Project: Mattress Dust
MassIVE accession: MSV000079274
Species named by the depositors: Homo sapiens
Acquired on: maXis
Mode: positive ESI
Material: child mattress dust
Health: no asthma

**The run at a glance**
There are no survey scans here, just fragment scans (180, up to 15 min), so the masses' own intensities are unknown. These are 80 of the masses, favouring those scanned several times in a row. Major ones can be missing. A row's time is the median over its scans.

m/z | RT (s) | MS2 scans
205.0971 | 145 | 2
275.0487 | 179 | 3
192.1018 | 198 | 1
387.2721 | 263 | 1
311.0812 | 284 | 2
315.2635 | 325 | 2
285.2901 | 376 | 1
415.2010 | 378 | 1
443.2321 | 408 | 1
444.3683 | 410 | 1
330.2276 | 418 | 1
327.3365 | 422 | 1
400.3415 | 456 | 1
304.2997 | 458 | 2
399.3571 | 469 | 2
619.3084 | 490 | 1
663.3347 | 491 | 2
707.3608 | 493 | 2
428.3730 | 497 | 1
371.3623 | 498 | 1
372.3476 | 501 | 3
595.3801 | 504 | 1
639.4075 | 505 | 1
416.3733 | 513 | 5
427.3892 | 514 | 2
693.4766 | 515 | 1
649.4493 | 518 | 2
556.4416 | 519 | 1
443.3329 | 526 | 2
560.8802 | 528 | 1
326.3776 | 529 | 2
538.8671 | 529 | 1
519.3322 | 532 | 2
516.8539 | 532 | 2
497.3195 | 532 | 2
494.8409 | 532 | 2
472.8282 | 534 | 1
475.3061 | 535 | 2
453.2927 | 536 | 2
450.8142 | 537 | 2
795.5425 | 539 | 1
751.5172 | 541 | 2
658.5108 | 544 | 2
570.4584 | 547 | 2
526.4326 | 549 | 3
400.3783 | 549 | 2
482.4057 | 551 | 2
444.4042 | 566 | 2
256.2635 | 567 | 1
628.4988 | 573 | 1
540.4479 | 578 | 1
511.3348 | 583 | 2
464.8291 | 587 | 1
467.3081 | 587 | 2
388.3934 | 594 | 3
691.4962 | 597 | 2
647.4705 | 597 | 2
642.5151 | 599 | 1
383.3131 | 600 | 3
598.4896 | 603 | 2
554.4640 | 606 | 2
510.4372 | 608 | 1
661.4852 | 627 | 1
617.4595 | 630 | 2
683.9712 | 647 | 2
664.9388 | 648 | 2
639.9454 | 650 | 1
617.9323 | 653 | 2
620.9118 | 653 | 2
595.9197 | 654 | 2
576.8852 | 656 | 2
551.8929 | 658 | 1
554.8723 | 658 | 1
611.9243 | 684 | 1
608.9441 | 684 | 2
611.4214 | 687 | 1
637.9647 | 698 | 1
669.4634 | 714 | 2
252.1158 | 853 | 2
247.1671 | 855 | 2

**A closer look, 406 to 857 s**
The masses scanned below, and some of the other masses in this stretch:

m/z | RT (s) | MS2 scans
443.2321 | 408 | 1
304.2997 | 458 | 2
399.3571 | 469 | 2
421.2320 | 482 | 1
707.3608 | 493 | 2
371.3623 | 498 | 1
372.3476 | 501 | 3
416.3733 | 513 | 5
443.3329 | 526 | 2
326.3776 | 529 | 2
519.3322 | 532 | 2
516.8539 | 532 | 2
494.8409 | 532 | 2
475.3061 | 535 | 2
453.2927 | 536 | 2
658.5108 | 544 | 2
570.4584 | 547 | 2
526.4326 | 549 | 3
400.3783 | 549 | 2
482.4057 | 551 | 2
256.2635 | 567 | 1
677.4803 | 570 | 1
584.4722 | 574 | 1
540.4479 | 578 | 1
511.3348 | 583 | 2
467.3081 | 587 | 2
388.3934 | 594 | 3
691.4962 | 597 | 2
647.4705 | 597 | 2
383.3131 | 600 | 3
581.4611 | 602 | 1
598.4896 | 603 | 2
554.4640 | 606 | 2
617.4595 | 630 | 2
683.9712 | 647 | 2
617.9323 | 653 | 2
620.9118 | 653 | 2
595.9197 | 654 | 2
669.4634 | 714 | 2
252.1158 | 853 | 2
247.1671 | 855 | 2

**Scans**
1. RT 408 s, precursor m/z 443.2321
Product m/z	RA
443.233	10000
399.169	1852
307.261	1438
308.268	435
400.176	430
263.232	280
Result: The ion is C28H31N2O3+. Confidence 1.00.
Annotated peaks:
- 399.169 = C25H23N2O3+ loss of C3H8
- 443.233 = C28H31N2O3+ (precursor)

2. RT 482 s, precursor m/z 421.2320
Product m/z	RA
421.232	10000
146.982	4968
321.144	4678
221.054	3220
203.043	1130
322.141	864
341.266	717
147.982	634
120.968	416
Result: C18H39NaO7P+; most likely C18H39O7P as [M+Na]+. No structure assigned. Confidence 0.99.
Chance of each structure for C18H39O7P [M+Na]+:
- Tri(butoxyethyl)phosphate, CCCCOCCOP(=O)(OCCOCCCC)OCCOCCCC 0.17
- none of these 0.83
Annotated peaks:
- 120.968 = C2H2O4P+
- 203.043 = C6H13NaO4P+
- 321.144 = C12H27NaO6P+
- 341.266 = C18H38NaO4+ loss of HPO3
- 421.232 = C18H39NaO7P+ (precursor)

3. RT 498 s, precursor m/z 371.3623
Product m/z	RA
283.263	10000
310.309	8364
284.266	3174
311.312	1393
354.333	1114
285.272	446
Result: C22H47N2O2+; most likely C22H46N2O2 as [M+H]+. No structure assigned. Confidence 0.95.
Annotated peaks:
- 283.263 = C18H35O2+ loss of C4H12N2
- 310.309 = C20H40NO+ loss of C2H7NO
- 354.333 = C22H44NO2+ loss of NH3

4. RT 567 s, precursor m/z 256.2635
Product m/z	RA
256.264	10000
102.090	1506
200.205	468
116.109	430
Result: The ion is C16H34NO+. Confidence 0.92.
Annotated peaks:
- 102.090 = C5H12NO+
- 256.264 = C16H34NO+ (precursor)

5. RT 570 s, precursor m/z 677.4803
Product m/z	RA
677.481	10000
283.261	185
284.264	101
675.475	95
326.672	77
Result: The ion is C34H70NaO11+. This ion alone may not settle the call.

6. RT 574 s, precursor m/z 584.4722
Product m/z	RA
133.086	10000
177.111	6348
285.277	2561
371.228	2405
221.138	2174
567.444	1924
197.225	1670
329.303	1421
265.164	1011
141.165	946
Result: Tentatively CCCCCCCCCCCCCCOCCOCCOCCOCCOCCOCCOCCOCCO or a related isomer (C30H62O9, [M+NH4]+). Confidence 0.52.
Annotated peaks:
- 141.165 = C10H21+
- 197.225 = C14H29+
- 221.138 = C10H21O5+
- 265.164 = C12H25O6+
- 285.277 = C18H37O2+
- 371.228 = C16H35O9+
- 567.444 = C30H63O9+ loss of NH3

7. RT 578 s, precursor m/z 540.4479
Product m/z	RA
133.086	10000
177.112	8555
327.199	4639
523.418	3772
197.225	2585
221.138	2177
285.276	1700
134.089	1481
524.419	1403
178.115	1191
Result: C28H62NO8+; most likely C28H58O8 as [M+NH4]+. No structure assigned. Confidence 0.84. Likely class: Organooxygen compounds. A better scan would help confirm this.
Chance of each structure for C28H58O8 [M+NH4]+:
- CCCCCCCCCCCCCCOCCOCCOCCOCCOCCOCCOCCO 0.36
- none of these 0.64
Annotated peaks:
- 197.225 = C14H29+
- 285.276 = C18H37O2+
- 327.199 = C14H31O8+
- 523.418 = C28H59O8+ loss of NH3

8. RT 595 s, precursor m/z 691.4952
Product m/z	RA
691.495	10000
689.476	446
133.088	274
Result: Ion formula probably C35H72NaO11+. A better scan would help confirm this.

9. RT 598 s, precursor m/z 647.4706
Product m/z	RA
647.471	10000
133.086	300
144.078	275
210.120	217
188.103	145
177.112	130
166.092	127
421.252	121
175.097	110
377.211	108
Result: C33H68NaO10+; most likely C33H68O10 as [M+Na]+. No structure assigned. Confidence 0.75.
Chance of each structure for C33H68O10 [M+Na]+:
- CCCCCCCCCCCCCCCOCCOCCOCCOCCOCCOCCOCCOCCOCCO 0.39
- CCCCCCCCCCCCCOCCOCCOCCOCCOCCOCCOCCOCCOCCOCC 0.12
- CCCCCCCCCCCCOCC(C)OCC(C)OCC(C)OCCOCCOCCOCCOCCOCCO 0.05
- none of these 0.44
Annotated peaks:
- 175.097 = C8H15O4+
- 377.211 = C16H34NaO8+
- 647.471 = C33H68NaO10+ (precursor)

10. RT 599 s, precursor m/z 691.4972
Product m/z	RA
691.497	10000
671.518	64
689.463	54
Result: Ion formula probably C35H72NaO11+. A better scan would help confirm this.

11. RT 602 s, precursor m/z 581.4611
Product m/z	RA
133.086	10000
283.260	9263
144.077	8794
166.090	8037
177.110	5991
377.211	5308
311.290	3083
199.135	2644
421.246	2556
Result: Ion formula probably C31H65O9+. Confidence 0.69.
Chance of each structure for C31H64O9 [M+H]+:
- CCCCCCCCCCCCCCCOCCOCCOCCOCCOCCOCCOCCOCCO 0.49
- none of these 0.51
Annotated peaks:
- 199.135 = C11H19O3+
- 283.260 = C18H35O2+

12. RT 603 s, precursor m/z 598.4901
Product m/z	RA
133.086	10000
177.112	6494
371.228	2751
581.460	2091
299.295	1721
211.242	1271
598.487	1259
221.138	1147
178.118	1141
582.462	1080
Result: Tentatively CCCCCCCCCCCCCCCOCCOCCOCCOCCOCCOCCOCCOCCO or a related isomer (C31H64O9, [M+NH4]+). Confidence 0.51.
Chance of each structure for C31H64O9 [M+NH4]+:
- CCCCCCCCCCCCCCCOCCOCCOCCOCCOCCOCCOCCOCCO 0.41
- none of these 0.59
Annotated peaks:
- 211.242 = C15H31+
- 299.295 = C19H39O2+
- 371.228 = C16H35O9+
- 581.460 = C31H65O9+ loss of NH3
- 582.462 = C30H64NO9+ loss of CH4
- 598.487 = C31H68NO9+ (precursor)

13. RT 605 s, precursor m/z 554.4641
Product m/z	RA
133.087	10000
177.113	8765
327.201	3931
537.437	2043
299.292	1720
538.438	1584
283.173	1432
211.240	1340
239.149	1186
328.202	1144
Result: Tentatively CCCCCCCCCCCCCCCOCCOCCOCCOCCOCCOCCOCCO or a related isomer (C29H60O8, [M+NH4]+). Confidence 0.54.
Annotated peaks:
- 211.240 = C15H31+
- 239.149 = C10H23O6+
- 283.173 = C12H27O7+
- 299.292 = C19H39O2+
- 327.201 = C14H31O8+
- 537.437 = C29H61O8+ loss of NH3

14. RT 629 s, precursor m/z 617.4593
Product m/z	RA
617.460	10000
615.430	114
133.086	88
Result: The ion is C32H66NaO9+. This ion alone may not settle the call.

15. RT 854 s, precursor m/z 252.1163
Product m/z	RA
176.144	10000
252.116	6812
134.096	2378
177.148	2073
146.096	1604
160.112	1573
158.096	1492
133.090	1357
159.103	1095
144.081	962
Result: Candidate ion formulas, none certain: C12H18N3OS+ 0.36.

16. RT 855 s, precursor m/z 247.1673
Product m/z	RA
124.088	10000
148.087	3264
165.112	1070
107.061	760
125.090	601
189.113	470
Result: Ion formula probably C12H19N6+. Confidence 0.74.
Annotated peaks:
- 107.061 = C6H7N2+
- 124.088 = C6H10N3+
- 148.087 = C8H10N3+ loss of C4H9N3
- 165.112 = C8H13N4+ loss of C4H6N2
- 189.113 = C10H13N4+ loss of C2H6N2

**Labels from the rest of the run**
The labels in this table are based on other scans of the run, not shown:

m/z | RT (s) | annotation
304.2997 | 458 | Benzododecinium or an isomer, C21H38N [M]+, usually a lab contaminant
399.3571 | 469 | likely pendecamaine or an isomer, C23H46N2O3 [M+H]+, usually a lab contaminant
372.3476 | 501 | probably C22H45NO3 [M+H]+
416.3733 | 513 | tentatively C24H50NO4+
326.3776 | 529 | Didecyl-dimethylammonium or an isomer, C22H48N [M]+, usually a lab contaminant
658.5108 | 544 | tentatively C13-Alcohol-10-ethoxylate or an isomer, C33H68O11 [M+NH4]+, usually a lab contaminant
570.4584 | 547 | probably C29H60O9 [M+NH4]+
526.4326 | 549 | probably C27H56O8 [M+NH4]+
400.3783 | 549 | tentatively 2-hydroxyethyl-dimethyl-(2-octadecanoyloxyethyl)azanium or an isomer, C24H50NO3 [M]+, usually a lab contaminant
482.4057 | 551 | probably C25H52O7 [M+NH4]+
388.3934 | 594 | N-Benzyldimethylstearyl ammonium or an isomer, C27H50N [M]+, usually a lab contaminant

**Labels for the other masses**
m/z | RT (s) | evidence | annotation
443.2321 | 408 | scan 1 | C28H31N2O3+
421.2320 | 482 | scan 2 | probably C18H39O7P [M+Na]+
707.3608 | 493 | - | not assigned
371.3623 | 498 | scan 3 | probably C22H46N2O2 [M+H]+
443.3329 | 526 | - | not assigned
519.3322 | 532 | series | probably a PEG-type polymer or detergent, one of a series 44.026 Da apart in neutral mass
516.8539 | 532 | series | probably a PEG-type polymer or detergent, one of a series 44.026 Da apart in neutral mass
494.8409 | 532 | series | probably a PEG-type polymer or detergent, one of a series 44.026 Da apart in neutral mass
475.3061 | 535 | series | probably a PEG-type polymer or detergent, one of a series 44.026 Da apart in neutral mass
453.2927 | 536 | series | probably a PEG-type polymer or detergent, one of a series 44.026 Da apart in neutral mass
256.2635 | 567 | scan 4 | C16H34NO+
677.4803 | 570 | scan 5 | probably C34H70NaO11+
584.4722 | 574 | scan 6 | tentatively CCCCCCCCCCCCCCOCCOCCOCCOCCOCCOCCOCCOCCO or an isomer, C30H62O9 [M+NH4]+, usually a lab contaminant
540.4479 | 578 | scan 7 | probably C28H58O8 [M+NH4]+
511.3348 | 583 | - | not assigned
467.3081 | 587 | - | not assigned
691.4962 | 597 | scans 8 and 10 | tentatively C35H72NaO11+
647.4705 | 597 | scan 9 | probably C33H68O10 [M+Na]+
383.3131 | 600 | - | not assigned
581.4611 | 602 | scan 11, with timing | probably [M+H]+ of the molecule that gives 598.4896 (tentatively CCCCCCCCCCCCCCCOCCOCCOCCOCCOCCOCCOCCOCCO or an isomer), usually a lab contaminant
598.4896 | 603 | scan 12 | tentatively CCCCCCCCCCCCCCCOCCOCCOCCOCCOCCOCCOCCOCCO or an isomer, C31H64O9 [M+NH4]+, usually a lab contaminant
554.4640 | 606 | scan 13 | tentatively CCCCCCCCCCCCCCCOCCOCCOCCOCCOCCOCCOCCO or an isomer, C29H60O8 [M+NH4]+, usually a lab contaminant
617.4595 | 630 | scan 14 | probably C32H66NaO9+
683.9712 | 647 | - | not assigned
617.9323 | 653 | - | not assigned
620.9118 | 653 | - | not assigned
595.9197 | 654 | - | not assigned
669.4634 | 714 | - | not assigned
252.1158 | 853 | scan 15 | not assigned
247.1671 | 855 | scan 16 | tentatively C12H19N6+

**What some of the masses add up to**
- At 603 s, 2 masses probably come from one molecule, tentatively CCCCCCCCCCCCCCCOCCOCCOCCOCCOCCOCCOCCOCCO or an isomer (C31H64O9), usually a lab contaminant: 598.4896 [M+NH4]+ and 581.4611 [M+H]+.